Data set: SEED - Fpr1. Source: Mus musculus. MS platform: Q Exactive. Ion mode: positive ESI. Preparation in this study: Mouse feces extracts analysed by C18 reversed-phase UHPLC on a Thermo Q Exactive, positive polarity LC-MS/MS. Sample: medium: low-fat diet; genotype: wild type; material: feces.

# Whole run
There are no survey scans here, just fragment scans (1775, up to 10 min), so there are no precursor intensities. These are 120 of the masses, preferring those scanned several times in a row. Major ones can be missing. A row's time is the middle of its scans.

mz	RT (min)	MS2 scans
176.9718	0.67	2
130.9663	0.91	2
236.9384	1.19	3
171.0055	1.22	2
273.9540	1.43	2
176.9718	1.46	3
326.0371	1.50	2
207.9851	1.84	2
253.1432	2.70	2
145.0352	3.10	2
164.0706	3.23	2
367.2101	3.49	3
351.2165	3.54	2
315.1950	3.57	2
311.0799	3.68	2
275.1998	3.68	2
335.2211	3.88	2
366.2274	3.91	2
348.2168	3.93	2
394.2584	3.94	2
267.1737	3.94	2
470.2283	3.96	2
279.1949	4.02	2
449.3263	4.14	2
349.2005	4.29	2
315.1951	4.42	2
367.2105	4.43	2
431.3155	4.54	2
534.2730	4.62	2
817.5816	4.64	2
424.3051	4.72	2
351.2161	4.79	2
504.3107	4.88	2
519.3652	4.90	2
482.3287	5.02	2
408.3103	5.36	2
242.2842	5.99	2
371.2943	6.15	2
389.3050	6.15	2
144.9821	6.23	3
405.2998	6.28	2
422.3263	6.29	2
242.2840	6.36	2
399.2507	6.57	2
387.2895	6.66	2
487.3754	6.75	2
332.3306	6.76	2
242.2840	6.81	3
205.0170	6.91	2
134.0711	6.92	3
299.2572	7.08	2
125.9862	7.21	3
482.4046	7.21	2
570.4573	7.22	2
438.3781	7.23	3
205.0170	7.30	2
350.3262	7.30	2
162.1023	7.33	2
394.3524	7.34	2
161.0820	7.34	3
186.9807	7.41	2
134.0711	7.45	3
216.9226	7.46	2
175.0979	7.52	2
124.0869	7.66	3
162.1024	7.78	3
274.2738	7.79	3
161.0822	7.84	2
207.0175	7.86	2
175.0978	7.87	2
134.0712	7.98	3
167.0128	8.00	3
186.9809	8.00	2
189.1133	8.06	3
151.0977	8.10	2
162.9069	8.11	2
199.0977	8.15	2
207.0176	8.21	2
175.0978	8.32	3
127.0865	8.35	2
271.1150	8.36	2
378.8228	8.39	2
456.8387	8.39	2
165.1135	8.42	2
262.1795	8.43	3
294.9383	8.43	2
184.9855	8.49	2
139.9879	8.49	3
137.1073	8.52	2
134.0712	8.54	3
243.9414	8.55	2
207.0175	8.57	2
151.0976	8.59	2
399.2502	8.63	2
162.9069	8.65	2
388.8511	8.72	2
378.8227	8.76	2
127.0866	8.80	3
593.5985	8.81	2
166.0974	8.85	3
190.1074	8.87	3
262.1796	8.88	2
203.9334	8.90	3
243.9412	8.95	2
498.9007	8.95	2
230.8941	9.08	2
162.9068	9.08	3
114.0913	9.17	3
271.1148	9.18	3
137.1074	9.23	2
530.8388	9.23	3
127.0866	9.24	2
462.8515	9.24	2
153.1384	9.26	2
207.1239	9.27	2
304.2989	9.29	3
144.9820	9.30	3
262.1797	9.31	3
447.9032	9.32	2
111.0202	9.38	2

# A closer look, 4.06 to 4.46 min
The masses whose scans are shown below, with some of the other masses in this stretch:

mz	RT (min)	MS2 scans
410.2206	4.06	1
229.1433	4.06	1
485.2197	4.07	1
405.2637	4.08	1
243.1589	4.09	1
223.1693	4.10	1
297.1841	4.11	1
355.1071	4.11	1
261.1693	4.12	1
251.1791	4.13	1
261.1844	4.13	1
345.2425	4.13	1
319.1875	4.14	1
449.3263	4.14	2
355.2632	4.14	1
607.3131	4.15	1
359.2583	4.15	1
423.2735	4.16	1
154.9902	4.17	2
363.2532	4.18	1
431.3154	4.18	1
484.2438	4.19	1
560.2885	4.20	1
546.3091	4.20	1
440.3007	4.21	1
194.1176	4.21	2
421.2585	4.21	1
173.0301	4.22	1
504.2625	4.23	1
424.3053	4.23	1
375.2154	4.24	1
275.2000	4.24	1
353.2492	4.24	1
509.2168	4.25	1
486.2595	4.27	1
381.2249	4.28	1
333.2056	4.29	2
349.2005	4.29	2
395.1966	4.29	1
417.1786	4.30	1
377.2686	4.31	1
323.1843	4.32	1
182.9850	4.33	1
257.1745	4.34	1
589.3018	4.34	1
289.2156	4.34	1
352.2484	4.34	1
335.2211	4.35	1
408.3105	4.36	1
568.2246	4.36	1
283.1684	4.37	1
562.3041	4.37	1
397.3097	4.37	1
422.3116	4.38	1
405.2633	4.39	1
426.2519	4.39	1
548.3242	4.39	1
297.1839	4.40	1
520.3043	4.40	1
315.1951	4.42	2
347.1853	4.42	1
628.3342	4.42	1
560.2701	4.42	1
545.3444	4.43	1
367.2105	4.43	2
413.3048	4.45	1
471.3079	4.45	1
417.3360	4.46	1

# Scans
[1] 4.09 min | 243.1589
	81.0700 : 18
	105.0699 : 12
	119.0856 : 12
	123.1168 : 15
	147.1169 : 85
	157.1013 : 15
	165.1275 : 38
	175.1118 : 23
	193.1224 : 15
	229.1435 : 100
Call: A weak lead: FA 12:2;O2 methyl ester, C13H22O4, [M+H]+. Estimated probability 0.55.
Peak assignments:
  81.0700 C6H9+
  105.0699 C8H9+
  119.0856 C9H11+
  123.1168 C9H15+
  147.1169 C11H15+
  157.1013 C12H13+
  165.1275 C11H17O+ (loss of C2H6O3)
  175.1118 C12H15O+
  193.1224 C12H17O2+
  229.1435 C12H21O4+ (loss of CH2)

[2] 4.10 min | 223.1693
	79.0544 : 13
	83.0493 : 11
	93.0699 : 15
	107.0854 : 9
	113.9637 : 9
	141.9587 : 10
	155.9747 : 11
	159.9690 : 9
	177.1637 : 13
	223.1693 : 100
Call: Ion C14H23O2+, likely [M+H]+ of C14H22O2; structure open. Estimated probability 0.70.
Peak assignments:
  79.0544 C6H7+
  83.0493 C5H7O+
  93.0699 C7H9+
  107.0854 C8H11+
  177.1637 C13H21+ (loss of CH2O2)
  223.1693 precursor

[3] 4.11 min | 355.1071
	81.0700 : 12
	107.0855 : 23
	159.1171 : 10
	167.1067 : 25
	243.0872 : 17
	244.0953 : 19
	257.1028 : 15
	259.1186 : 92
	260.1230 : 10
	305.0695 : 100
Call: Ion C14H19N4O5S+, likely [M+H]+ of C14H18N4O5S; structure open. Estimated probability 0.83.
Peak assignments:
  81.0700 C6H9+
  107.0855 C8H11+
  159.1171 C12H15+
  167.1067 C10H15O2+
  243.0872 C12H11N4O2+
  244.0953 C12H12N4O2+•
  257.1028 C13H13N4O2+
  259.1186 C13H15N4O2+ (loss of CH4O3S)
  305.0695 C13H13N4O3S+

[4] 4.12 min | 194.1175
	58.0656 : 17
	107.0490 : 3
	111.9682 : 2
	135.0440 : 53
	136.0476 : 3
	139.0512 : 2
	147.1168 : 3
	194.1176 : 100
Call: Tentatively (4-carboxyphenyl)methyl-trimethylazanium, C[N+](C)(C)Cc1ccc(C(=O)O)cc1 (C11H16NO2, [M]+). Estimated probability 0.56.
Possible structures for C11H16NO2 [M]+ (probability):
  0.56 (4-carboxyphenyl)methyl-trimethylazanium, C[N+](C)(C)Cc1ccc(C(=O)O)cc1
  0.06 (3-carboxyphenyl)methyl-trimethylazanium, C[N+](C)(C)Cc1cccc(C(=O)O)c1
  0.38 something else
Peak assignments:
  58.0656 C3H8N+
  107.0490 C7H7O+ (loss of C4H9NO)
  135.0440 C8H7O2+ (loss of C3H9N)
  194.1176 precursor

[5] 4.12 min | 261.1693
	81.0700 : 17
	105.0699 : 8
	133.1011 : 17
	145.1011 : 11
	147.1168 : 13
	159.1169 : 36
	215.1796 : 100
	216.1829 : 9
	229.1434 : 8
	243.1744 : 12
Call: The ion is C13H25O5+. A better scan would help confirm this.

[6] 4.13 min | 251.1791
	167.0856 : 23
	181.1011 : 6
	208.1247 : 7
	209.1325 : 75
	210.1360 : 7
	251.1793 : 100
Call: The ion is C19H23+. Estimated probability 1.00.
Peak assignments:
  167.0856 C13H11+ (loss of C6H12)
  181.1011 C14H13+ (loss of C5H10)
  209.1325 C16H17+ (loss of C3H6)
  251.1793 precursor

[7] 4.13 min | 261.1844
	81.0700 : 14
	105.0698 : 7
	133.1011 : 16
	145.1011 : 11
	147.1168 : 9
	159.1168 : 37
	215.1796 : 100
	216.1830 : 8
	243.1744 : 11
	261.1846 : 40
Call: The ion is C17H25O2+. Estimated probability 1.00.
Peak assignments:
  81.0700 C6H9+
  105.0698 C8H9+
  133.1011 C10H13+
  145.1011 C11H13+
  147.1168 C11H15+
  159.1168 C12H15+
  215.1796 C16H23+ (loss of CH2O2)
  243.1744 C17H23O+ (loss of H2O)
  261.1846 precursor

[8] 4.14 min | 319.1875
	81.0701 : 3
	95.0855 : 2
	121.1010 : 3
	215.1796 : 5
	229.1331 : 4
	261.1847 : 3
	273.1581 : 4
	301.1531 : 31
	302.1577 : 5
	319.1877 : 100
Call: Tentative composition C17H28NaO4+. Another ion of the same compound would help confirm this.

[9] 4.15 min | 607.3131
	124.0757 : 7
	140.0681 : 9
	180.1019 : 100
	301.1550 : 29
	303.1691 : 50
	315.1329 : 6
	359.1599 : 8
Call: Ion C33H43N4O7+, likely [M+H]+ of C33H42N4O7; structure open. Estimated probability 0.71.
Peak assignments:
  124.0757 C7H10NO+
  180.1019 C10H14NO2+
  301.1550 C17H21N2O3+
  359.1599 C19H23N2O5+

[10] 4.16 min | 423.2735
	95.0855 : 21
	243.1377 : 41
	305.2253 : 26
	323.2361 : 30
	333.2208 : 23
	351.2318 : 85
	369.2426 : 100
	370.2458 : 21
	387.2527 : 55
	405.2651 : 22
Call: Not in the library, but it fragments like 3-alpha-7-beta-12-keto (CC(CCC(=O)O)C1CCC2C3C(O)CC4CC(O)CCC4(C)C3CC(=O)C12C) offset by +15.9949 = +O. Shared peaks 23, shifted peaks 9. So [M+H]+ of C24H38O6. The link is tentative.
Peak assignments:
  95.0855 C7H11+
  323.2361 C23H31O+
  333.2208 C24H29O+
  351.2318 C24H31O2+
  369.2426 C24H33O3+ (loss of 3 H2O)
  387.2527 C24H35O4+ (loss of 2 H2O)

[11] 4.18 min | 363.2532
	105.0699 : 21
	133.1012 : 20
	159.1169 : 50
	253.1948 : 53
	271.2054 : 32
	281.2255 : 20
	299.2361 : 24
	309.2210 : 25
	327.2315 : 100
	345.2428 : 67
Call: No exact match. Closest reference: Digitoxigenin, CC12CCC(O)CC1CCC1C2CCC2(C)C(C3=CC(=O)OC3)CCC12O ([M+H]+ 375.2530), shifted by -12.0000 (-C). 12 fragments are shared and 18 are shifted. Likely C22H34O4, observed as [M+H]+. The link is tentative.
Peak assignments:
  105.0699 C8H9+
  133.1012 C10H13+
  159.1169 C12H15+
  281.2255 C21H29+
  309.2210 C22H29O+ (loss of 3 H2O)
  327.2315 C22H31O2+ (loss of 2 H2O)
  345.2428 C22H33O3+ (loss of H2O)

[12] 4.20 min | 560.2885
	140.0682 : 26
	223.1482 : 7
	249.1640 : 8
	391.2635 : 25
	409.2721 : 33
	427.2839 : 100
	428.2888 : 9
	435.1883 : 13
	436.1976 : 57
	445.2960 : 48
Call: Tentative composition C27H46NO9S+.

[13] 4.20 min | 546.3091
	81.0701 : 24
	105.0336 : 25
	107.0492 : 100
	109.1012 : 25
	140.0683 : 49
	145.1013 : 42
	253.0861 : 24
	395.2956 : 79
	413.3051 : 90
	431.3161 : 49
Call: By mass alone: 145.1013 C11H13+, 109.1012 C8H13+, 107.0492 C7H7O+, 81.0701 C6H9+. No formula scored well. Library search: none.

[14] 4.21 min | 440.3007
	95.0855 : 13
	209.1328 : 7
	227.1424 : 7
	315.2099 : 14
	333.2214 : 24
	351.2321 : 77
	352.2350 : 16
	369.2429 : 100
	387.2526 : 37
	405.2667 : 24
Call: Appears at about the same time as scan 10, and the two masses fit one molecule, C24H38O6, as [M+H]+ there and [M+NH4]+ here. So this ion is probably C24H42NO6+.
Possible structures for C24H38O6 [M+NH4]+ (probability):
  0.15 CC(CCC(=O)O)C1CCC2C3C(=O)C(O)C4CC(O)CCC4(C)C3CC(O)C12C
  0.11 CC(CCC(=O)O)C1CCC2C3C(O)CC4CC(O)CCC4(C)C3C(=O)C(O)C12C
  0.05 CC(CCC(=O)O)C1CCC2C3C(O)CC4CC(=O)C(O)CC4(C)C3CC(O)C12C
  0.69 something else
Peak assignments:
  95.0855 C7H11+
  209.1328 C16H17+
  227.1424 C16H19O+
  351.2321 C24H31O2+
  369.2429 C24H33O3+
  387.2526 C24H35O4+ (loss of 2 H2O + NH3)

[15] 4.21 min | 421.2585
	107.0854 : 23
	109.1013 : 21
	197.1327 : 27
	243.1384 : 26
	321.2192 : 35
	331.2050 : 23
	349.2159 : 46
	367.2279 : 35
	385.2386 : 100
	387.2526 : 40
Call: Ion C24H37O6+, likely [M+H]+ of C24H36O6; structure open. Estimated probability 0.74. Likely class: Steroids and steroid derivatives.
Peak assignments:
  107.0854 C8H11+
  109.1013 C8H13+
  197.1327 C15H17+
  243.1384 C16H19O2+
  331.2050 C24H27O+
  349.2159 C24H29O2+

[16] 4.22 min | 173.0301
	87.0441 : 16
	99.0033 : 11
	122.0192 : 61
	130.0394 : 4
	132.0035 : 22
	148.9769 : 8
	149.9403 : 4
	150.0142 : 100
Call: Likely inorganic or metal-containing ion. A better scan would help confirm this. Estimated probability 0.78.

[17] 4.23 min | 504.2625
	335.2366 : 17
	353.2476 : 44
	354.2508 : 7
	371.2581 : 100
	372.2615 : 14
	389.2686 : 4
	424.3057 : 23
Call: Tentative composition C24H42NO8S+.

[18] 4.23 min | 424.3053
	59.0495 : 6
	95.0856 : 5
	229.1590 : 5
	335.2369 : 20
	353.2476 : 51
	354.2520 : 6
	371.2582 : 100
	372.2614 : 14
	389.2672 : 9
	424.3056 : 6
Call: Likely 3-Dehydrocholic acid, CC(CCC(=O)O)C1CCC2C3C(O)CC4CC(=O)CCC4(C)C3CC(O)C12C or a close isomer (C24H38O5, [M+NH4]+). Estimated probability 0.87.
Possible structures for C24H38O5 [M+NH4]+ (probability):
  0.39 3-Dehydrocholic acid, CC(CCC(=O)O)C1CCC2C3C(O)CC4CC(=O)CCC4(C)C3CC(O)C12C
  0.61 something else
Peak assignments:
  59.0495 C3H7O+
  95.0856 C7H11+
  229.1590 C16H21O+
  335.2369 C24H31O+
  353.2476 C24H33O2+
  371.2582 C24H35O3+ (loss of 2 H2O + NH3)
  424.3056 precursor

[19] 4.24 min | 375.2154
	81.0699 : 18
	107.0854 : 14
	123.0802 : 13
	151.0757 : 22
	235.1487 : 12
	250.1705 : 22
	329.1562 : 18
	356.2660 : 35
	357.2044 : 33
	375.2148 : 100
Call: Ion C20H32NaO5+, likely [M+Na]+ of C20H32O5; structure open. Estimated probability 0.86. Likely class: Fatty Acyls. A better scan would help confirm this.
Possible structures for C20H32O5 [M+Na]+ (probability):
  0.34 Prostaglandin E2, CCCCCC(O)C=CC1C(O)CC(=O)C1CC=CCCCC(=O)O
  0.18 PGI2, CCCCCC(O)C=CC1C(O)CC2OC(=CCCCC(=O)O)CC21
  0.06 Prostaglandin H2, CCCCCC(O)C=CC1C2CC(OO2)C1CC=CCCCC(=O)O
  0.05 Thromboxane A2, CCCCCC(O)C=CC1OC2CC(O2)C1CC=CCCCC(=O)O
  0.37 something else
Peak assignments:
  81.0699 C6H9+
  107.0854 C8H11+
  123.0802 C8H11O+
  151.0757 C9H11O2+
  235.1487 C18H19+
  357.2044 C20H30NaO4+ (loss of H2O)
  375.2148 precursor

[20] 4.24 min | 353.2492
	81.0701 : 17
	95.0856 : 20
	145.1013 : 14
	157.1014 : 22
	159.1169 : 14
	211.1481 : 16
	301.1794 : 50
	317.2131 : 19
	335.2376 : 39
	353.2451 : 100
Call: Neutral losses: H2O to 335.2376. By mass alone: 159.1169 C12H15+, 157.1014 C12H13+, 145.1013 C11H13+, 95.0856 C7H11+, 81.0701 C6H9+. No formula scored well. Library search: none.

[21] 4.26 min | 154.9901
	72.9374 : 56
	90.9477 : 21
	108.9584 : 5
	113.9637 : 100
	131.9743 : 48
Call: Likely inorganic or metal-containing ion. Estimated probability 0.80.

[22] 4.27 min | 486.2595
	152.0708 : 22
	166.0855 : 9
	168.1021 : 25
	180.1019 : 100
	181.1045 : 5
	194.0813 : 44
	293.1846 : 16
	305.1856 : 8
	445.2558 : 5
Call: Ion C26H36N3O6+, likely [M+H]+ of C26H35N3O6; structure open. Estimated probability 0.80.
Possible structures for C26H35N3O6 [M+H]+ (probability):
  0.12 CCC1C(=O)NC(Cc2[nH]c(Cc3[nH]c(C=O)c(C)c3CCC(=O)O)c(CCC(=O)O)c2C)C1C (in silico)
  0.88 something else
Peak assignments:
  152.0708 C8H10NO2+
  166.0855 C9H12NO2+
  168.1021 C9H14NO2+
  180.1019 C10H14NO2+
  194.0813 C10H12NO3+
  305.1856 C17H25N2O3+

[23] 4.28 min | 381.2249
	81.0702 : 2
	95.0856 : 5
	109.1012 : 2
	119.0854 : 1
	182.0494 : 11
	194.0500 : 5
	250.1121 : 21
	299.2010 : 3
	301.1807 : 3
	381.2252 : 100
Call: Tentative composition C19H34NaO6+. Another ion of the same compound would help confirm this.

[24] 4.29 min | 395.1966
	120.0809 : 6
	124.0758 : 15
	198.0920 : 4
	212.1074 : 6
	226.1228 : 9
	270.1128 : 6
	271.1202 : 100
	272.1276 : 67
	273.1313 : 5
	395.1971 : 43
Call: Tentative composition C23H27N2O4+. Estimated probability 0.81.
Peak assignments:
  120.0809 C8H10N+
  124.0758 C7H10NO+
  198.0920 C13H12NO+
  212.1074 C14H14NO+
  226.1228 C15H16NO+
  270.1128 C16H16NO3+
  271.1202 C16H17NO3+•
  272.1276 C16H18NO3+
  395.1971 precursor

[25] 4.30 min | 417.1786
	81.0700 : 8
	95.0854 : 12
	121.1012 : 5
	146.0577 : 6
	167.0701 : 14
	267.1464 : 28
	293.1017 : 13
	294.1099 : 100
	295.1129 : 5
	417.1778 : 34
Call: Tentative composition C23H26N2NaO4+. Another ion of the same compound would help confirm this. Estimated probability 0.80.
Peak assignments:
  81.0700 C6H9+
  95.0854 C7H11+
  121.1012 C9H13+
  146.0577 C7H9NNaO+
  167.0701 C9H11O3+
  267.1464 C15H20N2NaO+
  293.1017 C16H16NNaO3+•
  294.1099 C16H17NNaO3+
  417.1778 precursor

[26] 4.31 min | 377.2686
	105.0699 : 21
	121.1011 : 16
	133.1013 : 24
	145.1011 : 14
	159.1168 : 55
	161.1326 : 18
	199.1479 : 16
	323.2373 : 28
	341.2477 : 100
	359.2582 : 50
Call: The ion is C23H37O4+. Estimated probability 1.00.
Peak assignments:
  105.0699 C8H9+
  121.1011 C9H13+
  133.1013 C10H13+
  145.1011 C11H13+
  159.1168 C12H15+
  161.1326 C12H17+
  199.1479 C15H19+
  323.2373 C23H31O+ (loss of 3 H2O)
  341.2477 C23H33O2+ (loss of 2 H2O)
  359.2582 C23H35O3+ (loss of H2O)

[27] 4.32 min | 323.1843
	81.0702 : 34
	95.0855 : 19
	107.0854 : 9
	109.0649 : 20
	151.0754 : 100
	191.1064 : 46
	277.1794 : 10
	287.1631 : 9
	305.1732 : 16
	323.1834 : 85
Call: Tentative composition C18H27O5+. Estimated probability 0.80.
Peak assignments:
  81.0702 C6H9+
  95.0855 C7H11+
  107.0854 C8H11+
  109.0649 C7H9O+
  151.0754 C9H11O2+
  191.1064 C12H15O2+
  277.1794 C17H25O3+ (loss of CH2O2)
  323.1834 precursor

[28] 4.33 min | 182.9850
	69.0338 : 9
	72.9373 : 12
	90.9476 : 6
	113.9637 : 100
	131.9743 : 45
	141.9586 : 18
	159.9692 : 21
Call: Likely inorganic or metal-containing ion. Estimated probability 0.80.

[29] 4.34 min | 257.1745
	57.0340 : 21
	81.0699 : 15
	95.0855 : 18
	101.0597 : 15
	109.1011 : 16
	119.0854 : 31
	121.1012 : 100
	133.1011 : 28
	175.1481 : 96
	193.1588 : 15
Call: Ion C14H25O4+, likely [M+H]+ of C14H24O4; structure open. Estimated probability 0.93.
Peak assignments:
  57.0340 C3H5O+
  81.0699 C6H9+
  95.0855 C7H11+
  101.0597 C5H9O2+
  109.1011 C8H13+
  119.0854 C9H11+
  121.1012 C9H13+
  133.1011 C10H13+
  175.1481 C13H19+
  193.1588 C13H21O+ (loss of CH2O2 + H2O)

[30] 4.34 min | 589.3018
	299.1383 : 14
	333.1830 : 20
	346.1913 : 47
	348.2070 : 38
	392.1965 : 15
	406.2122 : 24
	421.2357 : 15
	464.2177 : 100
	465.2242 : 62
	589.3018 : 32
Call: Ion C33H41N4O6+, likely [M+H]+ of C33H40N4O6; structure open. Estimated probability 0.85. Likely class: Tetrapyrroles and derivatives.
Possible structures for C33H40N4O6 [M+H]+ (probability):
  0.13 CC=C1C(=CC2=NC(=Cc3[nH]c(CC4NC(=O)C(CC)=C4C)c(C)c3CCC(=O)O)C(CCC(=O)O)=C2C)NC(=O)C1C (in silico)
  0.87 something else
Peak assignments:
  299.1383 C17H19N2O3+
  333.1830 C21H23N3O+•
  346.1913 C22H24N3O+
  348.2070 C22H26N3O+
  392.1965 C23H26N3O3+
  406.2122 C24H28N3O3+
  421.2357 C25H31N3O3+•
  464.2177 C26H30N3O5+
  589.3018 precursor

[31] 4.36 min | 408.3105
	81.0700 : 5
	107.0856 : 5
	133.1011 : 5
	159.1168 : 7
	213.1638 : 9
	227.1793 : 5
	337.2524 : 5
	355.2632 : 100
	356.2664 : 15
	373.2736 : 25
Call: Tentatively 7alpha-hydroxy-3-oxo-5beta-cholan-24-oate, CC(CCC(=O)O)C1CCC2C3C(O)CC4CC(=O)CCC4(C)C3CCC12C or a related isomer (C24H38O4, [M+NH4]+). Estimated probability 0.69.
Peak assignments:
  81.0700 C6H9+
  107.0856 C8H11+
  133.1011 C10H13+
  159.1168 C12H15+
  213.1638 C16H21+
  337.2524 C24H33O+
  355.2632 C24H35O2+ (loss of 2 H2O + NH3)
  373.2736 C24H37O3+ (loss of H2O + NH3)

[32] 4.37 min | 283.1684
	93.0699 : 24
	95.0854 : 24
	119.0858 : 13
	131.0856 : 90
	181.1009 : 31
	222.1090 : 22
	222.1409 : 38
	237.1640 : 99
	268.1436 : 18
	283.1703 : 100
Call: The ion is C19H23O2+. Estimated probability 0.99.
Peak assignments:
  93.0699 C7H9+
  95.0854 C7H11+
  119.0858 C9H11+
  131.0856 C10H11+
  181.1009 C14H13+
  222.1409 C17H18+•
  237.1640 C18H21+ (loss of CH2O2)
  283.1703 precursor

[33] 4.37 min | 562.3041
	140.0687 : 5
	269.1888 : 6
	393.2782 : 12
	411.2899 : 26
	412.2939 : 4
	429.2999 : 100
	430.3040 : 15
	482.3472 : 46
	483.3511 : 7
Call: The ion is C27H48NO9S+. A better scan would help confirm this.

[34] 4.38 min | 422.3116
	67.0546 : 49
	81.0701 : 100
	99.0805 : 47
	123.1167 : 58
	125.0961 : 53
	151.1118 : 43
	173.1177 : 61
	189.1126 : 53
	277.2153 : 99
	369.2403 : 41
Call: Likely the lipid MG 18:1;O3 (C21H40O7, [M+NH4]+). Estimated probability 0.82.
Peak assignments:
  67.0546 C5H7+
  81.0701 C6H9+
  99.0805 C6H11O+
  123.1167 C9H15+
  125.0961 C8H13O+
  151.1118 C10H15O+
  173.1177 C9H17O3+
  189.1126 C9H17O4+
  277.2153 C18H29O2+

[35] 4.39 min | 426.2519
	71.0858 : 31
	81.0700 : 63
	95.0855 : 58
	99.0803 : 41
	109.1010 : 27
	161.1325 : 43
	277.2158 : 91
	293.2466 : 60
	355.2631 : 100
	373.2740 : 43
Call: By mass alone: 161.1325 C12H17+, 109.1010 C8H13+, 99.0803 C6H11O+, 95.0855 C7H11+, 81.0700 C6H9+, 71.0858 C5H11+. No formula scored well. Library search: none.

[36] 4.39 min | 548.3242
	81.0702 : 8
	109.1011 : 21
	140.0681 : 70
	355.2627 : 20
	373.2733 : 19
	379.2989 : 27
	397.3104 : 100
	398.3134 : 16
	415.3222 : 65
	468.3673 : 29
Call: The ion is C27H50NO8S+.

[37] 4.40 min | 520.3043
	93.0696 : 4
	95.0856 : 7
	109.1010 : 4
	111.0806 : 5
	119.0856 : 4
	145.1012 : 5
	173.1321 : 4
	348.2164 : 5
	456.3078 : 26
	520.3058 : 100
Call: Ion C27H47NNaO5S+, likely [M+Na]+ of C27H47NO5S; structure open. A better scan would help confirm this. Estimated probability 0.80.
Possible structures for C27H47NO5S [M+Na]+ (probability):
  0.08 CC(CCC(=O)NCCS(=O)(=O)O)C1CCC2C1(C)CCC1C3(C)CCCCC3CC(O)C12C
  0.06 COC1CCC2(C)C(CCC3C2CCC2(C)C(C(C)CCC(=O)NCCS(=O)(=O)O)CCC32)C1 (in silico)
  0.04 CC1CCC2(C)C(C1)CC(O)C1C2CCC2(C)C(C(C)CCC(=O)NCCS(=O)(=O)O)CCC12
  0.04 CC(CCCC(=O)NCCS(=O)(=O)O)C1CCC2C3CCC4CC(O)CCC4(C)C3CCC12C (in silico)
  0.04 CC(CCC(=O)NCCS(=O)(=O)O)C1CCC2C3CC(C)C4CC(O)CCC4(C)C3CCC12C
  0.74 something else
Peak assignments:
  93.0696 C7H9+
  95.0856 C7H11+
  109.1010 C8H13+
  111.0806 C7H11O+
  119.0856 C9H11+
  145.1012 C11H13+
  173.1321 C13H17+
  348.2164 C20H30NO4+
  456.3078 C26H43NNaO4+ (loss of CH4OS)
  520.3058 precursor

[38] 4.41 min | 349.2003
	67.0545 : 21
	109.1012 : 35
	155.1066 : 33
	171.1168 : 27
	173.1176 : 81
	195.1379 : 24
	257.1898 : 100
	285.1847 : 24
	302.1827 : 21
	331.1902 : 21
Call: Ion C20H29O5+, likely [M+H]+ of C20H28O5; structure open. A better scan would help confirm this. Estimated probability 0.76.
Possible structures for C20H28O5 [M+H]+ (probability):
  0.22 Gibberellin A14, C=C1CC23CC1CCC2C1(C)CCC(O)C(C)(C(=O)O)C1C3C(=O)O
  0.78 something else
Peak assignments:
  67.0545 C5H7+
  109.1012 C8H13+
  155.1066 C9H15O2+
  171.1168 C13H15+
  173.1176 C9H17O3+
  195.1379 C12H19O2+
  257.1898 C18H25O+ (loss of C2H4O4)
  285.1847 C19H25O2+ (loss of CH2O2 + H2O)
  331.1902 C20H27O4+ (loss of H2O)

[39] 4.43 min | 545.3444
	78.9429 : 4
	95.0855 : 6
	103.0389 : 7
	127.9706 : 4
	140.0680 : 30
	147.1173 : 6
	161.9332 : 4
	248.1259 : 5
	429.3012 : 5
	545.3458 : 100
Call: By mass alone: 147.1173 C11H15+, 103.0389 C4H7O3+, 95.0855 C7H11+. No formula scored well. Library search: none.

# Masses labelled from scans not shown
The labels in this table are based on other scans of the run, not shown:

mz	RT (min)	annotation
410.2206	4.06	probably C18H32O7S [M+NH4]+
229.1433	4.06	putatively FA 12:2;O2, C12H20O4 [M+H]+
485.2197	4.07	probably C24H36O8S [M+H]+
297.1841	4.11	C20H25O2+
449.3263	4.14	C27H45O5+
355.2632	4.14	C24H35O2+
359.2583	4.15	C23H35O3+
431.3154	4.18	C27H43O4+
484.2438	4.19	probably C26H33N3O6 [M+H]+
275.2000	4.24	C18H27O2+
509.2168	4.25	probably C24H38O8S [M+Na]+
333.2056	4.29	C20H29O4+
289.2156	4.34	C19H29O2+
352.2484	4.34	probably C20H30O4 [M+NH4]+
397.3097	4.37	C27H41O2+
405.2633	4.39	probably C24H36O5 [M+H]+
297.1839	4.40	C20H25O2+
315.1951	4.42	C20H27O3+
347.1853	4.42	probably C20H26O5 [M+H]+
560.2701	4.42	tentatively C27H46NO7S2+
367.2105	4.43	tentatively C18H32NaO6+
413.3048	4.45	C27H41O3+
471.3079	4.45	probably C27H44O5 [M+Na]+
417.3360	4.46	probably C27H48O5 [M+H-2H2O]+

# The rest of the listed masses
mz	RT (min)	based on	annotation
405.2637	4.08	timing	probably [M+H-H2O]+ of the molecule that gives 423.2735 (C24H38O6)
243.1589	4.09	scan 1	tentatively FA 12:2;O2 methyl ester, C13H22O4 [M+H]+
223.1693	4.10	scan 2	probably C14H22O2 [M+H]+
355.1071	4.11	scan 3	probably C14H18N4O5S [M+H]+
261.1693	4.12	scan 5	probably C13H25O5+
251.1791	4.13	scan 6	C19H23+
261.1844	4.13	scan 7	C17H25O2+
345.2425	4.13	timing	probably [M+H-H2O]+ of the molecule that gives 363.2532 (C22H34O4)
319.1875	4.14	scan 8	tentatively C17H28NaO4+
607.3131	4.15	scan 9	probably C33H42N4O7 [M+H]+
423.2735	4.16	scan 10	probably C24H38O6 [M+H]+
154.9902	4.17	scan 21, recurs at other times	probably an inorganic or metal-containing ion (perhaps background, or a peak's tail)
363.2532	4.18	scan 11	probably C22H34O4 [M+H]+
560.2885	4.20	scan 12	tentatively C27H46NO9S+
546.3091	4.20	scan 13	not assigned
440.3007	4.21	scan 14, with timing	probably [M+NH4]+ of the molecule that gives 423.2735 (C24H38O6)
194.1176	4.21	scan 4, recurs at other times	tentatively (4-carboxyphenyl)methyl-trimethylazanium, C11H16NO2 [M]+, usually a lab contaminant (perhaps background, or a peak's tail)
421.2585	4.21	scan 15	probably C24H36O6 [M+H]+
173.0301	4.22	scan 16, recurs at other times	probably an inorganic or metal-containing ion (perhaps background, or a peak's tail)
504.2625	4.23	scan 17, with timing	probably [M+NH4]+ of the molecule that gives 509.2168 (C24H38O8S)
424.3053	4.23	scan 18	likely 3-Dehydrocholic acid or an isomer, C24H38O5 [M+NH4]+
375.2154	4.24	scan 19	probably C20H32O5 [M+Na]+
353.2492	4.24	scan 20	not assigned
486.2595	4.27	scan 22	probably C26H35N3O6 [M+H]+
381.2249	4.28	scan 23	tentatively C19H34NaO6+
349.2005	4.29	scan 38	probably C20H28O5 [M+H]+
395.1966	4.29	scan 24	tentatively C23H27N2O4+
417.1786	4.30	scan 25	tentatively C23H26N2NaO4+
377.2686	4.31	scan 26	C23H37O4+
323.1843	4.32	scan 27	tentatively C18H27O5+
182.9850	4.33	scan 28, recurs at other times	probably an inorganic or metal-containing ion (perhaps background, or a peak's tail)
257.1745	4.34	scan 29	probably C14H24O4 [M+H]+
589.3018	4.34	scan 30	probably C33H40N4O6 [M+H]+
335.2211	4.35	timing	probably [M+H]+ of the molecule that gives 352.2484 (C20H30O4)
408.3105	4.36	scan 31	tentatively 7alpha-hydroxy-3-oxo-5beta-cholan-24-oate or an isomer, C24H38O4 [M+NH4]+
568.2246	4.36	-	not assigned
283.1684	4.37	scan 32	C19H23O2+
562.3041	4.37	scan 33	probably C27H48NO9S+
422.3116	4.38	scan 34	likely MG 18:1;O3, C21H40O7 [M+NH4]+
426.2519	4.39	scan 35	not assigned
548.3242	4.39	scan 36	probably C27H50NO8S+
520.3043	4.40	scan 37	probably C27H47NO5S [M+Na]+
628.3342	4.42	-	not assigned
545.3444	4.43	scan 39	not assigned

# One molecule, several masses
- At 4.16 min, 3 masses probably come from one molecule, C24H38O6: 423.2735 [M+H]+, 440.3007 [M+NH4]+ and 405.2637 [M+H-H2O]+.
- At 4.18 min, 2 masses probably come from one molecule, C22H34O4: 363.2532 [M+H]+ and 345.2425 [M+H-H2O]+.
- At 4.25 min, 2 masses probably come from one molecule, C24H38O8S: 509.2168 [M+Na]+ and 504.2625 [M+NH4]+.
- At 4.34 min, 2 masses probably come from one molecule, C20H30O4: 352.2484 [M+NH4]+ and 335.2211 [M+H]+.